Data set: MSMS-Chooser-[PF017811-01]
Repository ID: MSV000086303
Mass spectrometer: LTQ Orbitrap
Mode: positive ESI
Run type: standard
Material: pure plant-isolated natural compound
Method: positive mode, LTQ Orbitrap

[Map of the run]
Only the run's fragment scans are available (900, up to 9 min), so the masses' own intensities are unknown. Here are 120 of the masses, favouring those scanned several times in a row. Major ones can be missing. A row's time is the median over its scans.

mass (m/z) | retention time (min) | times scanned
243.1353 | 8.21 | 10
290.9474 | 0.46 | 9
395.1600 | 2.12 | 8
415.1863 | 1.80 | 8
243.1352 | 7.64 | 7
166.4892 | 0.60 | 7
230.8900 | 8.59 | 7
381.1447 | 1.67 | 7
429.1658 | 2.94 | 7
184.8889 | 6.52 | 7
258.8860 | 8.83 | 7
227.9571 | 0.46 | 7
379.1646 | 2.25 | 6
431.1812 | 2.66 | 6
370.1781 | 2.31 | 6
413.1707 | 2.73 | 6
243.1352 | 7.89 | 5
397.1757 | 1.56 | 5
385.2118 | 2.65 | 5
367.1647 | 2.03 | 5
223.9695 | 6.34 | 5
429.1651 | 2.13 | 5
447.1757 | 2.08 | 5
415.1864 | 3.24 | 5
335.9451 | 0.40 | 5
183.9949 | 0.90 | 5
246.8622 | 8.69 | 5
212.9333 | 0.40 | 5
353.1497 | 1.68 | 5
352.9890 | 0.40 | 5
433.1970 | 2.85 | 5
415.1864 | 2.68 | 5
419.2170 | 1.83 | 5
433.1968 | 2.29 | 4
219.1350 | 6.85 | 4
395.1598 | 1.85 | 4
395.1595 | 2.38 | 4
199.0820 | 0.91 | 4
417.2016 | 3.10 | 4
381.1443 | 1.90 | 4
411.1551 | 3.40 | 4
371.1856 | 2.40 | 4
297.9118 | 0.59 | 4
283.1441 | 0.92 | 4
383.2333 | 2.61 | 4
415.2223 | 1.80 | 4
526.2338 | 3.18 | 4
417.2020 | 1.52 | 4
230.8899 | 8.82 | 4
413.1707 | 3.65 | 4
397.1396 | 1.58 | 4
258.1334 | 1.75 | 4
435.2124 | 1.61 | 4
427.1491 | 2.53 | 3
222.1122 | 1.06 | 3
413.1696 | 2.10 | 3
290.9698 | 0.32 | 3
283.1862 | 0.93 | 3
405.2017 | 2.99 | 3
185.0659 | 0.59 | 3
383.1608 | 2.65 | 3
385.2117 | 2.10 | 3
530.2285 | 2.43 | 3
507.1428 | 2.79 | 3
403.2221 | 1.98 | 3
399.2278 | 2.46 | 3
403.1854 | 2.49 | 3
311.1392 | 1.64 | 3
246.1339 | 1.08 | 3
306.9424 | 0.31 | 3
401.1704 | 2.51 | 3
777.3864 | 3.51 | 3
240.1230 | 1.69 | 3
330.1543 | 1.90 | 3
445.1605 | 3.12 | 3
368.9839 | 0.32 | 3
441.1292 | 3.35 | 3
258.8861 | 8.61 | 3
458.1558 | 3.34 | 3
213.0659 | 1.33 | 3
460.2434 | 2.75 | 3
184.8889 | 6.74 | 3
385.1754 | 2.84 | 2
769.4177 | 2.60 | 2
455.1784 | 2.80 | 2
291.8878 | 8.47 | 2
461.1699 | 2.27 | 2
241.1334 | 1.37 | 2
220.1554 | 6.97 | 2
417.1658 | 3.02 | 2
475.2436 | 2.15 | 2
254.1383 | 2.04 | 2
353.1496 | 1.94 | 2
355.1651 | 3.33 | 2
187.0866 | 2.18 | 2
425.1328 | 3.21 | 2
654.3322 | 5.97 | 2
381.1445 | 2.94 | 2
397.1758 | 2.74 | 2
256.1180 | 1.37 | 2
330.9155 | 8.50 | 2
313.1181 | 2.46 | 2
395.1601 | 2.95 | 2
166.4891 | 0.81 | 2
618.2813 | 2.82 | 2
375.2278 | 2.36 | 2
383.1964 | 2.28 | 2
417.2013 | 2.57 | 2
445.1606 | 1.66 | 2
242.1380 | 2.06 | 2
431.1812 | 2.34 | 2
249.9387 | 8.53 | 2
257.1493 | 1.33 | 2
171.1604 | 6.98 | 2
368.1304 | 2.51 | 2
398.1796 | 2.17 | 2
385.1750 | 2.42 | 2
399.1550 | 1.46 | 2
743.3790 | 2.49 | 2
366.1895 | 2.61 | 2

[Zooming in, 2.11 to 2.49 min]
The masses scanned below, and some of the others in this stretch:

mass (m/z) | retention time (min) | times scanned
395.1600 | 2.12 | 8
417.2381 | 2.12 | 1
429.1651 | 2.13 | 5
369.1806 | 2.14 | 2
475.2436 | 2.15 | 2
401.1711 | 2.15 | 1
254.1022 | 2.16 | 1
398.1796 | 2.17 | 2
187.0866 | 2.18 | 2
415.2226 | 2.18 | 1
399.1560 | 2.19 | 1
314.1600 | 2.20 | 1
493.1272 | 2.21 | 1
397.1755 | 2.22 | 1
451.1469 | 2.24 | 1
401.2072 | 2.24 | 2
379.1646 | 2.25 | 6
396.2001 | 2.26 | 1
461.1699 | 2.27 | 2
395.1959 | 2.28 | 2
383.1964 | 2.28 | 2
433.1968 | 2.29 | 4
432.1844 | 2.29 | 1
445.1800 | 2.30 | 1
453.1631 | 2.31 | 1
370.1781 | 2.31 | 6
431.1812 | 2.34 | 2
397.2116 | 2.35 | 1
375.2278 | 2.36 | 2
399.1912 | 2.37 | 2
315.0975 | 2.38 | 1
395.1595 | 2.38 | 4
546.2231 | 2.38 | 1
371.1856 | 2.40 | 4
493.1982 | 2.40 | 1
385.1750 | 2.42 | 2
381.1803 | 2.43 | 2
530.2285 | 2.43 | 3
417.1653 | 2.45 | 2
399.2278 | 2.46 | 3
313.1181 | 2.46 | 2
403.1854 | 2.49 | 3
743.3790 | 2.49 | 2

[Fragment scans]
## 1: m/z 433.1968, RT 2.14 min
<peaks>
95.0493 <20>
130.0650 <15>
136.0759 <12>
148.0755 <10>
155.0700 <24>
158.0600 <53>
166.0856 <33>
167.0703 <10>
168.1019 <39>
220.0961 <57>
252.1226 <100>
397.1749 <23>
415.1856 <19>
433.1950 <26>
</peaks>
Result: Best ion formula, uncertain: C22H29N2O7+.
Peaks:
  95.0493: C6H7O+
  130.0650: C9H8N+
  136.0759: C8H10NO+
  148.0755: C9H10NO+
  155.0700: C8H11O3+
  158.0600: C10H8NO+
  166.0856: C9H12NO2+
  167.0703: C9H11O3+
  168.1019: C9H14NO2+
  220.0961: C12H14NO3+
  252.1226: C13H18NO4+ loss of C9H11NO3
  397.1749: C22H25N2O5+ loss of 2 H2O
  415.1856: C22H27N2O6+ loss of H2O
  433.1950: C22H29N2O7+ precursor

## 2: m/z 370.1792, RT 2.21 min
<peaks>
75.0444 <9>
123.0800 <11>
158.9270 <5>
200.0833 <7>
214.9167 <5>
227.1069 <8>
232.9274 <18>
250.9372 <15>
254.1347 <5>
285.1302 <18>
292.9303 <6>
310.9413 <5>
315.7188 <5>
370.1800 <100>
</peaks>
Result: Low-mass fragments fit 75.0444 C3H7O2+.

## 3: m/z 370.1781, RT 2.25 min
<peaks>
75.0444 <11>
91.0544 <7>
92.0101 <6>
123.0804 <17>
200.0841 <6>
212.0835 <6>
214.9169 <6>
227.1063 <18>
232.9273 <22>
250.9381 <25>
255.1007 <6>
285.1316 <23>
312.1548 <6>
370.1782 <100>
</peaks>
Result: Low-mass fragments fit 123.0804 C8H11O+, 91.0544 C7H7+, 75.0444 C3H7O2+. Often a marker: 91.0544 (benzyl or tropylium); isomers are possible.

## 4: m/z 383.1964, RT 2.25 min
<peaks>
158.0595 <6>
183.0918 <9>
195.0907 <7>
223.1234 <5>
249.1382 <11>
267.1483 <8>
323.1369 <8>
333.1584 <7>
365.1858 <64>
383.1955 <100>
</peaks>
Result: Ion formula C22H27N2O4+; adduct and structure open.
Peaks:
  158.0595: C10H8NO+
  183.0918: C12H11N2+
  195.0907: C13H11N2+ loss of C9H16O4
  223.1234: C15H15N2+ loss of C7H12O4
  249.1382: C17H17N2+ loss of C5H10O4
  267.1483: C17H19N2O+ loss of C5H8O3
  333.1584: C21H21N2O2+
  365.1858: C22H25N2O3+ loss of H2O
  383.1955: C22H27N2O4+ precursor

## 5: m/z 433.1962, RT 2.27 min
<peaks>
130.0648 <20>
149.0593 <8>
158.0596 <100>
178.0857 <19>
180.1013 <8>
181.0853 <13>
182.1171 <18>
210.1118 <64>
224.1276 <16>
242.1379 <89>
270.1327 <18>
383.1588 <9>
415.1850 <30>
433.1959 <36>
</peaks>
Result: Likely formula C22H28N2O7 ([M+H]+, ion C22H29N2O7+).
Peaks:
  130.0648: C9H8N+
  149.0593: C9H9O2+
  158.0596: C10H8NO+
  178.0857: C10H12NO2+
  180.1013: C10H14NO2+
  181.0853: C10H13O3+
  182.1171: C10H16NO2+
  210.1118: C11H16NO3+
  224.1276: C12H18NO3+
  242.1379: C12H20NO4+ loss of C10H9NO3
  270.1327: C13H20NO5+ loss of C9H9NO2
  383.1588: C21H23N2O5+
  415.1850: C22H27N2O6+ loss of H2O
  433.1959: C22H29N2O7+ precursor

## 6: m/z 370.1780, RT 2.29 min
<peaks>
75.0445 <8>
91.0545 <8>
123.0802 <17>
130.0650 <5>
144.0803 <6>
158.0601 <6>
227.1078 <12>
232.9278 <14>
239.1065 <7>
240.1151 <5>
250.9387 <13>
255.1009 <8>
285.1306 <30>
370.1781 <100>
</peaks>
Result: Low-mass fragments fit 144.0803 C10H10N+, 130.0650 C9H8N+, 91.0545 C7H7+, 75.0445 C3H7O2+. Often a marker: 130.0650 (indole methylene), 91.0545 (benzyl or tropylium); isomers are possible.

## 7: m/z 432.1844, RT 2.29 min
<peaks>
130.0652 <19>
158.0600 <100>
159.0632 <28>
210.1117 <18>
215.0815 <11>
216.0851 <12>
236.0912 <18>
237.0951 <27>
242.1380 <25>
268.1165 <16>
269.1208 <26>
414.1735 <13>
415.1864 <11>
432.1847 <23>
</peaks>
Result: Likely formula C22H26N2O7 ([M+H]+, ion C22H27N2O7+). The selected precursor is its M+1 isotope peak.

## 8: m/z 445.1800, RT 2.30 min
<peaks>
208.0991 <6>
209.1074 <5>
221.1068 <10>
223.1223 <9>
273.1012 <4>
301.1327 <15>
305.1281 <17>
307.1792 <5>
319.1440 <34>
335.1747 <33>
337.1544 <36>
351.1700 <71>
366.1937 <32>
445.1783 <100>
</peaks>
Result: Tentative formulas, best first: C23H29N2O5S+, score 0.32.

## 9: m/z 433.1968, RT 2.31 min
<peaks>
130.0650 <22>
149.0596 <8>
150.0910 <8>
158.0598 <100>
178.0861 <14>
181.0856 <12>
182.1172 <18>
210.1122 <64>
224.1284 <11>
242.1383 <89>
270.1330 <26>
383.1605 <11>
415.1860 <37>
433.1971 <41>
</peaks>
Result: Likely formula C22H28N2O7 ([M+H]+, ion C22H29N2O7+).
Peaks:
  130.0650: C9H8N+
  149.0596: C9H9O2+
  150.0910: C9H12NO+
  158.0598: C10H8NO+
  178.0861: C10H12NO2+
  181.0856: C10H13O3+
  182.1172: C10H16NO2+
  210.1122: C11H16NO3+
  224.1284: C12H18NO3+
  242.1383: C12H20NO4+ loss of C10H9NO3
  270.1330: C13H20NO5+ loss of C9H9NO2
  383.1605: C21H23N2O5+
  415.1860: C22H27N2O6+ loss of H2O
  433.1971: C22H29N2O7+ precursor

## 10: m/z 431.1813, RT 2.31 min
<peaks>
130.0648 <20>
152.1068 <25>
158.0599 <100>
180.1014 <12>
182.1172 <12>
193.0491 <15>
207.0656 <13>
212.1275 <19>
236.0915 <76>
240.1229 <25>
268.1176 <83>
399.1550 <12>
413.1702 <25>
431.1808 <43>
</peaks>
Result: Likely formula C22H26N2O7 ([M+H]+, ion C22H27N2O7+).
Peaks:
  130.0648: C9H8N+
  152.1068: C9H14NO+
  158.0599: C10H8NO+
  180.1014: C10H14NO2+
  182.1172: C10H16NO2+
  193.0491: C10H9O4+
  207.0656: C11H11O4+
  212.1275: C11H18NO3+
  236.0915: C12H14NO4+ loss of C10H13NO3
  240.1229: C12H18NO4+ loss of C10H9NO3
  268.1176: C13H18NO5+ loss of C9H9NO2
  399.1550: C21H23N2O6+ loss of CH4O
  413.1702: C22H25N2O6+ loss of H2O
  431.1808: C22H27N2O7+ precursor

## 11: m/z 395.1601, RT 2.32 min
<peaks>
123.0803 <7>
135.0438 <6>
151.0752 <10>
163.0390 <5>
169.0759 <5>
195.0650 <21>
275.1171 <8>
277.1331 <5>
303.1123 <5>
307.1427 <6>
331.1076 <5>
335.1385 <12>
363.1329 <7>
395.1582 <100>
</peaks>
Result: Likely formula C22H22N2O5 ([M+H]+, ion C22H23N2O5+).
Peaks:
  123.0803: C8H11O+
  135.0438: C8H7O2+
  151.0752: C9H11O2+
  163.0390: C9H7O3+
  169.0759: C11H9N2+
  195.0650: C10H11O4+
  275.1171: C18H15N2O+ loss of C4H8O4
  277.1331: C18H17N2O+ loss of C4H6O4
  303.1123: C19H15N2O2+ loss of C3H8O3
  307.1427: C19H19N2O2+ loss of C3H4O3
  331.1076: C20H15N2O3+
  335.1385: C20H19N2O3+ loss of C2H4O2
  363.1329: C21H19N2O4+ loss of CH4O
  395.1582: C22H23N2O5+ precursor

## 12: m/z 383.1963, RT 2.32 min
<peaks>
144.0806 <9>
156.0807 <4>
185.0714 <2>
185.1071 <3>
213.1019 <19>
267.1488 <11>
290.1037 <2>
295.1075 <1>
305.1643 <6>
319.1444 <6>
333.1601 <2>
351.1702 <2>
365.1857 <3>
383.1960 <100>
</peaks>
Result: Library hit: CCC1C(=O)N2CCc3c([nH]c4ccccc34)C2CC1C(=COC)C(=O)OC; C22H26N2O4; [M+H]+.
Peaks:
  144.0806: C10H10N+
  156.0807: C11H10N+
  185.0714: C11H9N2O+ loss of C11H18O3
  185.1071: C12H13N2+ loss of C10H14O4
  213.1019: C13H13N2O+ loss of C9H14O3
  267.1488: C17H19N2O+ (piece *C1CC2c3[nH]c4ccccc4c3CCN2C(=O)C1CC)
  295.1075: C17H15N2O3+ loss of C5H12O
  305.1643: C20H21N2O+ loss of C2H6O3
  319.1444: C20H19N2O2+
  333.1601: C21H21N2O2+
  351.1702: C21H23N2O3+ loss of CH4O
  365.1857: C22H25N2O3+ loss of H2O
  383.1960: C22H27N2O4+ precursor

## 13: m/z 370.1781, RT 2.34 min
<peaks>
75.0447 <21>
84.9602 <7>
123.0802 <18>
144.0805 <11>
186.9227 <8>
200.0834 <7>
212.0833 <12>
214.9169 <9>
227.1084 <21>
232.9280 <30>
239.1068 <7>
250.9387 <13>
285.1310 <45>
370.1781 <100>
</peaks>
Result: Low-mass fragments fit 144.0805 C10H10N+, 75.0447 C3H7O2+.

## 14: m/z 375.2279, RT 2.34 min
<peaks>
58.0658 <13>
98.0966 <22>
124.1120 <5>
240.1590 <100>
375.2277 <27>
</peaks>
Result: Best ion formula, uncertain: C21H31N2O4+.
Peaks:
  58.0658: C3H8N+
  98.0966: C6H12N+
  124.1120: C8H14N+
  240.1590: C13H22NO3+ loss of C8H9NO
  375.2277: C21H31N2O4+ precursor

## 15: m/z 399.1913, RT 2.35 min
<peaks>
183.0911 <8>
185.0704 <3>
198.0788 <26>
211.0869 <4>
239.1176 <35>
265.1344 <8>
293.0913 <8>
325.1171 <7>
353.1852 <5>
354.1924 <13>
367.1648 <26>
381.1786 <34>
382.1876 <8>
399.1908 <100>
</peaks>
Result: Likely formula C22H26N2O5 ([M+H]+, ion C22H27N2O5+).
Peaks:
  183.0911: C12H11N2+
  185.0704: C11H9N2O+
  198.0788: C12H10N2O+•
  211.0869: C13H11N2O+ loss of C9H16O4
  239.1176: C15H15N2O+ loss of C7H12O4
  265.1344: C17H17N2O+ loss of C5H10O4
  325.1171: C18H17N2O4+ loss of C4H10O
  353.1852: C21H25N2O3+ loss of CH2O2
  354.1924: C21H26N2O3+•
  367.1648: C21H23N2O4+ loss of CH4O
  382.1876: C22H26N2O4+•
  399.1908: C22H27N2O5+ precursor

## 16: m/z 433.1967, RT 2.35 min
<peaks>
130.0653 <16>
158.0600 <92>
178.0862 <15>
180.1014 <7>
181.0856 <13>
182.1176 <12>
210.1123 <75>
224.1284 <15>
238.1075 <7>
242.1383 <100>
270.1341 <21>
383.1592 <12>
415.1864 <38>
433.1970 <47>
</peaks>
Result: Likely formula C22H28N2O7 ([M+H]+, ion C22H29N2O7+). Class: Indoles and derivatives.
Peaks:
  130.0653: C9H8N+
  158.0600: C10H8NO+
  178.0862: C10H12NO2+
  180.1014: C10H14NO2+
  181.0856: C10H13O3+
  182.1176: C10H16NO2+
  210.1123: C11H16NO3+
  224.1284: C12H18NO3+
  238.1075: C12H16NO4+ loss of C10H13NO3
  242.1383: C12H20NO4+ loss of C10H9NO3
  270.1341: C13H20NO5+ loss of C9H9NO2
  383.1592: C21H23N2O5+
  415.1864: C22H27N2O6+ loss of H2O
  433.1970: C22H29N2O7+ precursor

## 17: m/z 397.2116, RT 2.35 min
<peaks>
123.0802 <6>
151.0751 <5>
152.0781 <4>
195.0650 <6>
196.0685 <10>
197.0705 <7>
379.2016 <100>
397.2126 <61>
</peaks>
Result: Likely formula C23H28N2O4 ([M+H]+, ion C23H29N2O4+).
Peaks:
  123.0802: C8H11O+
  151.0751: C9H11O2+
  195.0650: C10H11O4+
  197.0705: C12H9N2O+
  379.2016: C23H27N2O3+ loss of H2O
  397.2126: C23H29N2O4+ precursor

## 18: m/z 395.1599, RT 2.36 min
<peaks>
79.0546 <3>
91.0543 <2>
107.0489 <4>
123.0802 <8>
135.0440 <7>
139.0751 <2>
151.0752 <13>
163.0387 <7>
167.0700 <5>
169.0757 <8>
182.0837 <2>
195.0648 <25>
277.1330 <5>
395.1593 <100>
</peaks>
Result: Likely formula C22H22N2O5 ([M+H]+, ion C22H23N2O5+).
Peaks:
  79.0546: C6H7+
  91.0543: C7H7+
  107.0489: C7H7O+
  123.0802: C8H11O+
  135.0440: C8H7O2+
  139.0751: C8H11O2+
  151.0752: C9H11O2+
  163.0387: C9H7O3+
  167.0700: C9H11O3+
  169.0757: C11H9N2+
  195.0648: C10H11O4+
  277.1330: C18H17N2O+ loss of C4H6O4
  395.1593: C22H23N2O5+ precursor

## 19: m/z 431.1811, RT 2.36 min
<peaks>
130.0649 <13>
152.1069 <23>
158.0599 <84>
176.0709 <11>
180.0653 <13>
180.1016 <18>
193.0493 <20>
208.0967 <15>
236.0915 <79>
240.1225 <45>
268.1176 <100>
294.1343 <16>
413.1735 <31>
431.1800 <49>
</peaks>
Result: Likely formula C22H26N2O7 ([M+H]+, ion C22H27N2O7+).
Peaks:
  130.0649: C9H8N+
  152.1069: C9H14NO+
  158.0599: C10H8NO+
  176.0709: C10H10NO2+
  180.0653: C9H10NO3+
  180.1016: C10H14NO2+
  193.0493: C10H9O4+
  208.0967: C11H14NO3+
  236.0915: C12H14NO4+ loss of C10H13NO3
  240.1225: C12H18NO4+ loss of C10H9NO3
  268.1176: C13H18NO5+ loss of C9H9NO2
  294.1343: C15H20NO5+ loss of C7H7NO2
  431.1800: C22H27N2O7+ precursor

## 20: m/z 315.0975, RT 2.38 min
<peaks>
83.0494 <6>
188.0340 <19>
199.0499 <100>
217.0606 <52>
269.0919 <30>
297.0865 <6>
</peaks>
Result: Ion formula C16H15N2O5+; adduct and structure open.
Possible structures for C16H14N2O5 [M+H]+ (probability):
  0.32 CCC1C(=O)N2C(C(=O)O)=C(c3ccc4oc(=O)[nH]c4c3)CC12
  0.68 none of these
Peaks:
  83.0494: C5H7O+
  188.0340: C10H6NO3+ loss of C6H9NO2
  199.0499: C11H7N2O2+ loss of C5H8O3
  217.0606: C11H9N2O3+ loss of C5H6O2
  269.0919: C15H13N2O3+ loss of CH2O2
  297.0865: C16H13N2O4+ loss of H2O

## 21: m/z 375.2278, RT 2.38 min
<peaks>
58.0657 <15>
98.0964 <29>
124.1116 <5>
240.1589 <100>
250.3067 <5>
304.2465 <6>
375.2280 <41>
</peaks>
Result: Best ion formula, uncertain: C21H31N2O4+.
Peaks:
  58.0657: C3H8N+
  98.0964: C6H12N+
  124.1116: C8H14N+
  240.1589: C13H22NO3+ loss of C8H9NO
  375.2280: C21H31N2O4+ precursor

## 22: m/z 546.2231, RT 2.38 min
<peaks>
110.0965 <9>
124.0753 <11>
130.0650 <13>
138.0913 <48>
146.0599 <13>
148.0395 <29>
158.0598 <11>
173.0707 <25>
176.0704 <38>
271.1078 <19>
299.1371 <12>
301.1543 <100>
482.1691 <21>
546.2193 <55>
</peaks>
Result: Low-mass fragments fit 138.0913 C8H12NO+, 130.0650 C9H8N+, 110.0965 C7H12N+.

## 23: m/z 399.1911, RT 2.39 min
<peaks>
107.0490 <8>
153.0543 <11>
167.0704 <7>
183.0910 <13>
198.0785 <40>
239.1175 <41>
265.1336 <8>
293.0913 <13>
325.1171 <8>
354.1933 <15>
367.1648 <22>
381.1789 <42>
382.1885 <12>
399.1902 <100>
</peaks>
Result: Likely formula C22H26N2O5 ([M+H]+, ion C22H27N2O5+).
Peaks:
  107.0490: C7H7O+
  153.0543: C8H9O3+
  167.0704: C9H11O3+
  183.0910: C12H11N2+
  198.0785: C12H10N2O+•
  239.1175: C15H15N2O+ loss of C7H12O4
  265.1336: C17H17N2O+ loss of C5H10O4
  325.1171: C18H17N2O4+ loss of C4H10O
  354.1933: C21H26N2O3+•
  367.1648: C21H23N2O4+ loss of CH4O
  381.1789: C22H25N2O4+ loss of H2O
  382.1885: C22H26N2O4+•
  399.1902: C22H27N2O5+ precursor

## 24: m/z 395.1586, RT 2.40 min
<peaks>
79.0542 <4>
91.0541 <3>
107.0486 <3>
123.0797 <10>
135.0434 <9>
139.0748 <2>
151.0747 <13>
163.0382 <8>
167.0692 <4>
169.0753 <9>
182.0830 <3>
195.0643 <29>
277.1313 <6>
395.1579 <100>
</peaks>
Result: Likely formula C22H22N2O5 ([M+H]+, ion C22H23N2O5+).
Peaks:
  79.0542: C6H7+
  91.0541: C7H7+
  107.0486: C7H7O+
  123.0797: C8H11O+
  135.0434: C8H7O2+
  139.0748: C8H11O2+
  151.0747: C9H11O2+
  163.0382: C9H7O3+
  169.0753: C11H9N2+
  195.0643: C10H11O4+
  277.1313: C15H19NO4+•
  395.1579: C22H23N2O5+ precursor

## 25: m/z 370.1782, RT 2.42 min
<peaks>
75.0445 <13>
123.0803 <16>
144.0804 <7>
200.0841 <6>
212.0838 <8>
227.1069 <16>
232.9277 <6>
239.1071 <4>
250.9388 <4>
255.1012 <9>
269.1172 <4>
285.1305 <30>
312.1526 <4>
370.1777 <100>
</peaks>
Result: Low-mass fragments fit 144.0804 C10H10N+, 75.0445 C3H7O2+.

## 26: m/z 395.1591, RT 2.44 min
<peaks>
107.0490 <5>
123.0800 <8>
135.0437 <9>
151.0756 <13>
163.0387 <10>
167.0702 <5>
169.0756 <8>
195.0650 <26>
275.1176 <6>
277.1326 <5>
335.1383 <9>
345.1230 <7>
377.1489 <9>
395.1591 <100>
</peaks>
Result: Likely formula C22H22N2O5 ([M+H]+, ion C22H23N2O5+).
Peaks:
  107.0490: C7H7O+
  123.0800: C8H11O+
  135.0437: C8H7O2+
  151.0756: C9H11O2+
  163.0387: C9H7O3+
  167.0702: C9H11O3+
  169.0756: C11H9N2+
  195.0650: C10H11O4+
  275.1176: C18H15N2O+ loss of C4H8O4
  277.1326: C18H17N2O+ loss of C4H6O4
  335.1383: C20H19N2O3+ loss of C2H4O2
  345.1230: C21H17N2O3+
  377.1489: C22H21N2O4+ loss of H2O
  395.1591: C22H23N2O5+ precursor

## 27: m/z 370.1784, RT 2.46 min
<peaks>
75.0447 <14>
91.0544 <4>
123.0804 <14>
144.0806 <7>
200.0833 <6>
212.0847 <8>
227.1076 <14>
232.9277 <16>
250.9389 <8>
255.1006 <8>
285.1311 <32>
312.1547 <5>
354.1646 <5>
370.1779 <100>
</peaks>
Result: Low-mass fragments fit 144.0806 C10H10N+, 123.0804 C8H11O+, 91.0544 C7H7+, 75.0447 C3H7O2+.

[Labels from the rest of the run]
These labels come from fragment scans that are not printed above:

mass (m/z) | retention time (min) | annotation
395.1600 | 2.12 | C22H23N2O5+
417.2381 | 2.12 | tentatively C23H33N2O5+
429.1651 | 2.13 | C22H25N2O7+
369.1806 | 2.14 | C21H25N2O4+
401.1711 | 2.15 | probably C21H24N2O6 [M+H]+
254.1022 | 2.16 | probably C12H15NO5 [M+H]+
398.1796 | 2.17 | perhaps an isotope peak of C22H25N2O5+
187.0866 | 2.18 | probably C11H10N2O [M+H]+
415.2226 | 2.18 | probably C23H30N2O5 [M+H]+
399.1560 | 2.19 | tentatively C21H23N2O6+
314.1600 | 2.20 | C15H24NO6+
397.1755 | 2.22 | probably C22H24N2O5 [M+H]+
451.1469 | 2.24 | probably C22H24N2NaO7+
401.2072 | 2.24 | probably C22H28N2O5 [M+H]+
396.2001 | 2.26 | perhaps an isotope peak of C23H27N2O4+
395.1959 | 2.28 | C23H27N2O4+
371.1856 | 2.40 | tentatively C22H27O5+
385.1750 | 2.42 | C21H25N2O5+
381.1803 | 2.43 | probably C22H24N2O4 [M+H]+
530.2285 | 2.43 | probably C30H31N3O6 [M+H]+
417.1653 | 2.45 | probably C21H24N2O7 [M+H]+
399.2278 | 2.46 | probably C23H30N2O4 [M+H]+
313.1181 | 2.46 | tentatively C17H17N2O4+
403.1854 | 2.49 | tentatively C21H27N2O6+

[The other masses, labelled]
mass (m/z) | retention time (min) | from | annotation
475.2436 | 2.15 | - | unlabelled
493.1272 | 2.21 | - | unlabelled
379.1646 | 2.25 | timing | probably [M+H-H2O]+ of the molecule that gives 397.1755 (C22H24N2O5)
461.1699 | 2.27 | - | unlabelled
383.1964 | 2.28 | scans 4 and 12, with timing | putatively CCC1C(=O)N2CCc3c([nH]c4ccccc34)C2CC1C(=COC)C(=O)OC, C22H26N2O4 [M+H]+, though it may just be [M+H-H2O]+ of the molecule that gives 401.2072 (C22H28N2O5)
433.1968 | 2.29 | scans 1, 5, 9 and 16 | probably C22H28N2O7 [M+H]+
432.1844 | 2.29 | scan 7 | perhaps an isotope peak of C22H27N2O7+
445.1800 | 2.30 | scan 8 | unlabelled
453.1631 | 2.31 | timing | probably [M+Na]+ of the molecule that gives 431.1812 (C22H26N2O7)
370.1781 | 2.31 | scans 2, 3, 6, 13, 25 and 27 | unlabelled
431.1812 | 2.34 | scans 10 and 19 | probably C22H26N2O7 [M+H]+
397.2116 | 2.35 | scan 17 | probably C23H28N2O4 [M+H]+
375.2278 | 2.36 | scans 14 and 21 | tentatively C21H31N2O4+
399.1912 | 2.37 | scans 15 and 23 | probably C22H26N2O5 [M+H]+
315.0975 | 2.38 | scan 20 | C16H15N2O5+
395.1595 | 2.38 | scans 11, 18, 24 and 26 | probably C22H22N2O5 [M+H]+
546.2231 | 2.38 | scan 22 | unlabelled
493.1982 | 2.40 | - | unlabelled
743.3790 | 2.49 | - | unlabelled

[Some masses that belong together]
- At 2.22 min, 2 masses probably come from one molecule, C22H24N2O5: 397.1755 [M+H]+ and 379.1646 [M+H-H2O]+.
- At 2.34 min, 2 masses probably come from one molecule, C22H26N2O7: 431.1812 [M+H]+ and 453.1631 [M+Na]+.